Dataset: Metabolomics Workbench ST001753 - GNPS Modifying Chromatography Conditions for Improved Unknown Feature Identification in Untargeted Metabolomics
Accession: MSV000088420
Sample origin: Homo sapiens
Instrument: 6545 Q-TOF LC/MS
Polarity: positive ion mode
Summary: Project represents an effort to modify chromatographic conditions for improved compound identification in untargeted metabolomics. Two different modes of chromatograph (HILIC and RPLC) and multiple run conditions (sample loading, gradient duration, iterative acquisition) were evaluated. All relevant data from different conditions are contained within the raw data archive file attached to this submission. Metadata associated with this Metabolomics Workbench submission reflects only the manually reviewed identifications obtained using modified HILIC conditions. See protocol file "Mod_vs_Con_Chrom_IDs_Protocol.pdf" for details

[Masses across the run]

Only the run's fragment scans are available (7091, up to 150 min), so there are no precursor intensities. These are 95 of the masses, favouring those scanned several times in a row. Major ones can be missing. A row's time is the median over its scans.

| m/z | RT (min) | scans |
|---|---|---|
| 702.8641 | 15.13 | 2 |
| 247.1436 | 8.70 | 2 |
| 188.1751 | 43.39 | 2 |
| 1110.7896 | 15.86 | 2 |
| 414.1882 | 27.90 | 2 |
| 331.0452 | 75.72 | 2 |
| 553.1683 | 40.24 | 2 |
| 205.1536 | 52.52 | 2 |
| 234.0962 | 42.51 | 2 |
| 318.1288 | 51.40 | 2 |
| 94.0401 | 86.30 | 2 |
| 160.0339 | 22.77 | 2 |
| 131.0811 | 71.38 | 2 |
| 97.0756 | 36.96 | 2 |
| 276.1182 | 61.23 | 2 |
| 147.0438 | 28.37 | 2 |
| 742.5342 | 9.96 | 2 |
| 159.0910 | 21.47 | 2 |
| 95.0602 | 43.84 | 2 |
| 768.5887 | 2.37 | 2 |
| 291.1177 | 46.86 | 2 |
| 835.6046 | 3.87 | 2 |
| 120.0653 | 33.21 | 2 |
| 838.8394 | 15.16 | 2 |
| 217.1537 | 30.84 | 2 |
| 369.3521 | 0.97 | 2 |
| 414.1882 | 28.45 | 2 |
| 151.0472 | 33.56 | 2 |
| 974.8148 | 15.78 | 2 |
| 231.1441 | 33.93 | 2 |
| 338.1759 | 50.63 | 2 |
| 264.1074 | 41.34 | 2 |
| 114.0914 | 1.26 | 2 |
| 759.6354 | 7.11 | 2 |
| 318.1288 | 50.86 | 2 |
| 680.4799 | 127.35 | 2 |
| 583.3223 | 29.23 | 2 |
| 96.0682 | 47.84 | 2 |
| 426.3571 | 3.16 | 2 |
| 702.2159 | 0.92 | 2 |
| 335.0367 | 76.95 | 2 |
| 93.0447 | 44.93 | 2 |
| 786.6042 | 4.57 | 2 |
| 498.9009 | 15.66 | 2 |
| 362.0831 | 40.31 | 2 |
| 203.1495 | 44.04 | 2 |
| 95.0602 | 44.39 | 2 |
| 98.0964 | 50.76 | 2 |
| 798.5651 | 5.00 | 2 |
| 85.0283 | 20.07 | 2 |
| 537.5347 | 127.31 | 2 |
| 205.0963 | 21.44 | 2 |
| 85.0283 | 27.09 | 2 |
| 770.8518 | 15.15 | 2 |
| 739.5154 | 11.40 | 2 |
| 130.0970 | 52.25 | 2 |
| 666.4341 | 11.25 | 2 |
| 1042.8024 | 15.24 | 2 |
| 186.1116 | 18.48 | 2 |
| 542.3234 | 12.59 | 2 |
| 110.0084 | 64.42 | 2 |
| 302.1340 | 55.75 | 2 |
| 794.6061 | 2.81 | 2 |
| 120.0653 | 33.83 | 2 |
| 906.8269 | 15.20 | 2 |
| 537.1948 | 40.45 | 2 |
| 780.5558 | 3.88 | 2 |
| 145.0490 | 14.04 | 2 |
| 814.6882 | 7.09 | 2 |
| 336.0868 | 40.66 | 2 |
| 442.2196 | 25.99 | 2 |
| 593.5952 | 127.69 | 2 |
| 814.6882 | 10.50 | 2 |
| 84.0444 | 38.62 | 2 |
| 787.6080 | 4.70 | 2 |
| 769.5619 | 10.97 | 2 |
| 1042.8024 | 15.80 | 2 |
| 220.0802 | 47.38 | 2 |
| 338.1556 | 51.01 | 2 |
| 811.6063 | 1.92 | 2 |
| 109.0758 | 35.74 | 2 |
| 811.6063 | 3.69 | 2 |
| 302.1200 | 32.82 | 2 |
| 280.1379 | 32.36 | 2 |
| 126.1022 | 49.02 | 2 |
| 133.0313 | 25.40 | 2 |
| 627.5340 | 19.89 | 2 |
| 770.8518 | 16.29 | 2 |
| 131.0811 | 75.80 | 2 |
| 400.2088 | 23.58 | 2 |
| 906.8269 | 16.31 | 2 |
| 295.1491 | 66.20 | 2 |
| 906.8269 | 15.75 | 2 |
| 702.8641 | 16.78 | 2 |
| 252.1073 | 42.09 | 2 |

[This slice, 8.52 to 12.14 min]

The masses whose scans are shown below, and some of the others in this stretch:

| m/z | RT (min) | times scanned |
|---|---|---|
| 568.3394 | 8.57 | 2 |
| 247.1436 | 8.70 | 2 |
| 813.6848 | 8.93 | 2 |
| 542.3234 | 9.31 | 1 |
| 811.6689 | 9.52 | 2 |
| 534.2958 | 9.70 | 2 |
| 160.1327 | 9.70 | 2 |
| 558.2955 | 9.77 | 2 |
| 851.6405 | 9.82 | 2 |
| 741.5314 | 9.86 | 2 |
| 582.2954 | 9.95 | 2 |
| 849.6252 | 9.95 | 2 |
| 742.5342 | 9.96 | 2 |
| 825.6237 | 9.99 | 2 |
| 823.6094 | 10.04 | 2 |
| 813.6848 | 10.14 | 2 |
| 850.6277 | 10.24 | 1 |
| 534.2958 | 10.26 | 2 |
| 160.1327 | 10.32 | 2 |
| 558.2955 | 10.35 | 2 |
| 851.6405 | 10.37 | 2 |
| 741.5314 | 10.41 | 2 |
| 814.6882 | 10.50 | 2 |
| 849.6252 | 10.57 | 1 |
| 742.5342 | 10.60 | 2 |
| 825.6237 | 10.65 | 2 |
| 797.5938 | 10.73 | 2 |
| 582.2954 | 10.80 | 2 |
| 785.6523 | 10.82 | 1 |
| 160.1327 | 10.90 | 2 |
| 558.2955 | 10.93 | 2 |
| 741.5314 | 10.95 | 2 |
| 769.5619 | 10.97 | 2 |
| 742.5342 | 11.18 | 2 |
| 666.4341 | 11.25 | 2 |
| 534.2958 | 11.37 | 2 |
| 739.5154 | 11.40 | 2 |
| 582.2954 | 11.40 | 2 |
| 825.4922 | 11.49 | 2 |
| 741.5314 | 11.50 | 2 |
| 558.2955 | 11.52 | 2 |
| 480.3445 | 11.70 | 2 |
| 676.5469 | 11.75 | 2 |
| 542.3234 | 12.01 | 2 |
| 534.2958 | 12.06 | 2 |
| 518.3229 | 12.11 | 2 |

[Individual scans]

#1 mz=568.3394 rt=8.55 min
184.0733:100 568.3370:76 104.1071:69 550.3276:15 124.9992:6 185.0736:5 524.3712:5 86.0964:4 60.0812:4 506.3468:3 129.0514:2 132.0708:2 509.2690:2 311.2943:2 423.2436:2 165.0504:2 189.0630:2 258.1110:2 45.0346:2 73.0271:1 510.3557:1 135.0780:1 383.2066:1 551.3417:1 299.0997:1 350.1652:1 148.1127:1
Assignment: C30H51NO7P+; most likely C30H50NO7P as [M+H]+. No structure assigned. Likely class: Glycerophospholipids.
Assigned peaks: 568.3370 = C30H51NO7P+ (precursor) | 550.3276 = C30H49NO6P+ (loss of H2O) | 184.0733 = C5H15NO4P+ | 124.9992 = C2H6O4P+ | 104.1071 = C5H14NO+ | 86.0964 = C5H12N+ | 60.0812 = C3H10N+

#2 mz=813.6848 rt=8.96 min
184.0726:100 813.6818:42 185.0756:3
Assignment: C47H94N2O6P+; most likely C47H93N2O6P as [M+H]+. No structure assigned. Likely class: Sphingolipids.
Assigned peaks: 813.6818 = C47H94N2O6P+ (precursor) | 184.0726 = C5H15NO4P+

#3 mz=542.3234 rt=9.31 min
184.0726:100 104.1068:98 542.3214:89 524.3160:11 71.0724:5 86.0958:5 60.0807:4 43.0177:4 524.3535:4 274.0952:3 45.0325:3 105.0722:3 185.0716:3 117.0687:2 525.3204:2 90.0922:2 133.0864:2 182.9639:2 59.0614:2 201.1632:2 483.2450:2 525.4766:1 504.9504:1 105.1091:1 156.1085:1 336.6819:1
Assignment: Lipid: LPC 20:5 (C28H48NO7P, [M+H]+).
Assigned peaks: 542.3214 = C28H49NO7P+ (precursor) | 524.3160 = C28H47NO6P+ (loss of H2O) | 184.0726 = C5H15NO4P+ | 104.1068 = C5H14NO+ | 86.0958 = C5H12N+ | 60.0807 = C3H10N+ | 43.0177 = C2H3O+

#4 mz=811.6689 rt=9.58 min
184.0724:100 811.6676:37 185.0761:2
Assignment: Lipid SM 42:3;O2 (C47H91N2O6P, [M+H]+); chains and positions are not fixed.
Assigned peaks: 811.6676 = C47H92N2O6P+ (precursor) | 184.0724 = C5H15NO4P+

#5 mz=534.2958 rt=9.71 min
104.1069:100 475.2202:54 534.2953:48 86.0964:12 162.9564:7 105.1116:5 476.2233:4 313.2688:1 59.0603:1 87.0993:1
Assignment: Probably LPC 16:0, C24H50NO7P, as [M+K]+.
Assigned peaks: 534.2953 = C24H50KNO7P+ (precursor) | 475.2202 = C21H41KO7P+ (loss of C3H9N) | 162.9564 = C2H5KO4P+ | 104.1069 = C5H14NO+ | 86.0964 = C5H12N+

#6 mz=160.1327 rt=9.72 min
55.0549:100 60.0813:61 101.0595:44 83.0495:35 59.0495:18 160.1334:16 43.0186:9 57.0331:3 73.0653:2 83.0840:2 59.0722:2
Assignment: Composition C8H18NO2+; not identified further.
Assigned peaks: 160.1334 = C8H18NO2+ (precursor) | 101.0595 = C5H9O2+ (loss of C3H9N) | 83.0495 = C5H7O+ | 60.0813 = C3H10N+ | 59.0495 = C3H7O+ | 55.0549 = C4H7+ | 43.0186 = C2H3O+

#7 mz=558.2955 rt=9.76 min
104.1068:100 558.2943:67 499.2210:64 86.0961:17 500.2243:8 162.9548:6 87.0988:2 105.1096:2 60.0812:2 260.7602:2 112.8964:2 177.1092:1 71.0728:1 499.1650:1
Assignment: A weak lead: LPC 18:2, C26H50NO7P, [M+K]+.
Assigned peaks: 558.2943 = C26H50KNO7P+ (precursor) | 499.2210 = C23H41KO7P+ (loss of C3H9N) | 162.9548 = C2H5KO4P+ | 104.1068 = C5H14NO+ | 86.0961 = C5H12N+

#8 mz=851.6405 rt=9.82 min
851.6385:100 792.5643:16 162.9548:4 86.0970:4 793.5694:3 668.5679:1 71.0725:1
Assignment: Losses from the precursor: C3H9N to 792.5643. By mass alone: 86.0970 C5H12N+. Possible markers: 86.0970 (leucine or isoleucine immonium).

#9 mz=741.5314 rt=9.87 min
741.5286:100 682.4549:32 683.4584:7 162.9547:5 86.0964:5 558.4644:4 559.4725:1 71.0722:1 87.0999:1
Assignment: Losses from the precursor: C3H9N to 682.4549. By mass alone: 86.0964 C5H12N+. Possible markers: 86.0964 (leucine or isoleucine immonium).

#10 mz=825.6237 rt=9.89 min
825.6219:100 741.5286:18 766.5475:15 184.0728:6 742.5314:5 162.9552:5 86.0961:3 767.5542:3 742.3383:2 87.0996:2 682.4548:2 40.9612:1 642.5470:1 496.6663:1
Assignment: Losses from the precursor: C3H9N to 766.5475. By mass alone: 86.0961 C5H12N+.

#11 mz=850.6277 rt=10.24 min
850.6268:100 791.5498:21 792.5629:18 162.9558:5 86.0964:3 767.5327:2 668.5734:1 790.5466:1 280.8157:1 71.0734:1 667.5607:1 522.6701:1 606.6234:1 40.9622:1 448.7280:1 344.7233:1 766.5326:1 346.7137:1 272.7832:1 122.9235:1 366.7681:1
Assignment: Best ion formula, uncertain: C47H90NNaO8P+.
Assigned peaks: 850.6268 = C47H90NNaO8P+ (precursor) | 792.5629 = C44H82NaO8P+• | 791.5498 = C44H81NaO8P+ (loss of C3H9N) | 86.0964 = C5H12N+

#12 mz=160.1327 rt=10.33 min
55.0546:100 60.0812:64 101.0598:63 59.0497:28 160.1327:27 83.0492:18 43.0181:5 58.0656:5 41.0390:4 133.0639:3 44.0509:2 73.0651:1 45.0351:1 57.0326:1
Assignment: Composition C8H18NO2+; not identified further.
Assigned peaks: 160.1327 = C8H18NO2+ (precursor) | 101.0598 = C5H9O2+ (loss of C3H9N) | 83.0492 = C5H7O+ | 60.0812 = C3H10N+ | 59.0497 = C3H7O+ | 58.0656 = C3H8N+ | 55.0546 = C4H7+ | 43.0181 = C2H3O+

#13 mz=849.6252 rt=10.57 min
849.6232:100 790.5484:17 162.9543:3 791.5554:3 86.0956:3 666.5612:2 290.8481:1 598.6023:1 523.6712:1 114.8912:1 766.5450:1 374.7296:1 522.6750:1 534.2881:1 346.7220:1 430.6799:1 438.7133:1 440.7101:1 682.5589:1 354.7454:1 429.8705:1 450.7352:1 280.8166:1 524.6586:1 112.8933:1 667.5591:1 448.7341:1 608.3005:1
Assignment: Losses from the precursor: C3H9N to 790.5484. By mass alone: 86.0956 C5H12N+.

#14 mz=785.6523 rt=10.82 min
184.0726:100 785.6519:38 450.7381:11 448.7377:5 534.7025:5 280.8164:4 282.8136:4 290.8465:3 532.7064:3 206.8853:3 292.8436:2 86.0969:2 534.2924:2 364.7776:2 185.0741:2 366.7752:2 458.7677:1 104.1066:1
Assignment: Level 3: SM 40:2;O2 | C45H89N2O6P | [M+H]+.
Assigned peaks: 785.6519 = C45H90N2O6P+ (precursor) | 184.0726 = C5H15NO4P+

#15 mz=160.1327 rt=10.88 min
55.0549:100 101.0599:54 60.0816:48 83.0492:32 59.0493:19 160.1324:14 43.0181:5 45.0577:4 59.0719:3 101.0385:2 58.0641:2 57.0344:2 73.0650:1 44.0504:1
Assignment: [M]+ of 5-Aminovaleric acid betaine (C8H18NO2); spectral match. C[N+](C)(C)CCCCC(=O)O. Belongs to Lipids and lipid-like molecules / Fatty Acyls.
Assigned peaks: 160.1324 = C8H18NO2+ (precursor) | 101.0599 = C5H9O2+ (loss of C3H9N) | 83.0492 = C5H7O+ | 73.0650 = C4H9O+ (loss of C4H9NO) | 60.0816 = C3H10N+ protonated trimethylamine | 59.0493 = C3H7O+ | 58.0641 = C3H8N+ dimethyliminium | 57.0344 = C3H5O+ | 55.0549 = C4H7+ | 44.0504 = C2H6N+ | 43.0181 = C2H3O+

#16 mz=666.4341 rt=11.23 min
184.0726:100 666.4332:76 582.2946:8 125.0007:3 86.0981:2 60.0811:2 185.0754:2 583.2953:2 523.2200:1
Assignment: Probably PC 25:1;O2, C33H64NO10P, as [M+H]+.
Assigned peaks: 666.4332 = C33H65NO10P+ (precursor) | 184.0726 = C5H15NO4P+

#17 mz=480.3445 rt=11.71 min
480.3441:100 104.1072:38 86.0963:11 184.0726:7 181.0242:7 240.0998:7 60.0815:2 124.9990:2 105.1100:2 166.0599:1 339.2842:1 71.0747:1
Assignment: Composition C24H51NO6P+; not identified further. Likely class: Glycerophospholipids. A better scan would help confirm this.
Assigned peaks: 480.3441 = C24H51NO6P+ (precursor) | 240.0998 = C8H19NO5P+ | 184.0726 = C5H15NO4P+ | 124.9990 = C2H6O4P+ | 104.1072 = C5H14NO+ | 86.0963 = C5H12N+ | 60.0815 = C3H10N+

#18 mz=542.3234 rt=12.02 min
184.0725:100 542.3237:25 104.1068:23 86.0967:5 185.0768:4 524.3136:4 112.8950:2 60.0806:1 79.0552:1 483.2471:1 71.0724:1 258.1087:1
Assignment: Lipid: LPC 20:5 (C28H48NO7P, [M+H]+).
Assigned peaks: 542.3237 = C28H49NO7P+ (precursor) | 524.3136 = C28H47NO6P+ (loss of H2O) | 184.0725 = C5H15NO4P+ | 104.1068 = C5H14NO+ | 86.0967 = C5H12N+

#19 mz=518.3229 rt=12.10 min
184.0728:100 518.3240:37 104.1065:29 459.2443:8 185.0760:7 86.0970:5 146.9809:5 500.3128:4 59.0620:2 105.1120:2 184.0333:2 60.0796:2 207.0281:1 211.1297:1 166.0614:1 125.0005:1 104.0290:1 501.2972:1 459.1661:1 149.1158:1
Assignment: C26H49NO7P+; most likely C26H48NO7P as [M+H]+. No structure assigned. Likely class: Glycerophospholipids.
Assigned peaks: 518.3240 = C26H49NO7P+ (precursor) | 184.0728 = C5H15NO4P+ | 104.1065 = C5H14NO+ | 86.0970 = C5H12N+

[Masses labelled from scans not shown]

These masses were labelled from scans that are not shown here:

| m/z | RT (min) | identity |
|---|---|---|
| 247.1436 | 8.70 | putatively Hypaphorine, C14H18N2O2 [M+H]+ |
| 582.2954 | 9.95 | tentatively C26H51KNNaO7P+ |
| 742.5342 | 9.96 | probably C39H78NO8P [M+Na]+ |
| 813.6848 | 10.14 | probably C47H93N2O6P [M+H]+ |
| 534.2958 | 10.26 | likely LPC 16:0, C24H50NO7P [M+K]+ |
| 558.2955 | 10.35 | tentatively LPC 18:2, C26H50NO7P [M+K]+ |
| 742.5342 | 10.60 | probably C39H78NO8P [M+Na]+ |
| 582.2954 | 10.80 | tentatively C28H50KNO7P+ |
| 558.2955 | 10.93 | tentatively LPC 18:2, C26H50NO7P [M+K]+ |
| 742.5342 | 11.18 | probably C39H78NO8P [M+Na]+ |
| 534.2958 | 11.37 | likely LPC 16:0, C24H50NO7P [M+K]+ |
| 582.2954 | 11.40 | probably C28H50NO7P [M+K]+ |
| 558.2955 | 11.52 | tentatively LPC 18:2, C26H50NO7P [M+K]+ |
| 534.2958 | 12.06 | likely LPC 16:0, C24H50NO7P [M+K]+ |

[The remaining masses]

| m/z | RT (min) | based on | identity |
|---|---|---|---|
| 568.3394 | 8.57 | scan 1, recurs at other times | probably C30H50NO7P [M+H]+ (perhaps background, or a peak's tail) |
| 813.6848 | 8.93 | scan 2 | probably C47H93N2O6P [M+H]+ |
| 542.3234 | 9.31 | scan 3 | LPC 20:5, C28H48NO7P [M+H]+ |
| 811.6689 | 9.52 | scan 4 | SM 42:3;O2, C47H91N2O6P [M+H]+ |
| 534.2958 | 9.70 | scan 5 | likely LPC 16:0, C24H50NO7P [M+K]+ |
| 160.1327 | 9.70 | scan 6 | C8H18NO2+ |
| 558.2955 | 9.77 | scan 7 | tentatively LPC 18:2, C26H50NO7P [M+K]+ |
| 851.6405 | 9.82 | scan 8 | not assigned |
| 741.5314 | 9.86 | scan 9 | not assigned |
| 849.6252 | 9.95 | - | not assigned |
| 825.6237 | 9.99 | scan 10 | not assigned |
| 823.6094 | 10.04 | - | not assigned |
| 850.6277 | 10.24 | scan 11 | tentatively C47H90NNaO8P+ |
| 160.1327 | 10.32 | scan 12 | C8H18NO2+ |
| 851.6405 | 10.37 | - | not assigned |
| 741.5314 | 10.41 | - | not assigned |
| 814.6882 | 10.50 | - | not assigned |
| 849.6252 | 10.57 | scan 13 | not assigned |
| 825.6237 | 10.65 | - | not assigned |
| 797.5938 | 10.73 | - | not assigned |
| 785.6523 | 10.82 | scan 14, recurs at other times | SM 40:2;O2, C45H89N2O6P [M+H]+ (perhaps background, or a peak's tail) |
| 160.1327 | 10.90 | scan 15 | putatively 5-Aminovaleric acid betaine, C8H18NO2 [M]+ |
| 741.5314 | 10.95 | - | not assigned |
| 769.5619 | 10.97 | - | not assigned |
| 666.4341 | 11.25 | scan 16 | likely PC 25:1;O2, C33H64NO10P [M+H]+ |
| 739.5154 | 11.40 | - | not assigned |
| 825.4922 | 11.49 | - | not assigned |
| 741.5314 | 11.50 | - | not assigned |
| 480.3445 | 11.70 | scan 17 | probably C24H51NO6P+ |
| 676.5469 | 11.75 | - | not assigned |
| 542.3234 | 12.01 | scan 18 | LPC 20:5, C28H48NO7P [M+H]+ |
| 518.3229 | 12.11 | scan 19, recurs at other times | probably C26H48NO7P [M+H]+ (perhaps background, or a peak's tail) |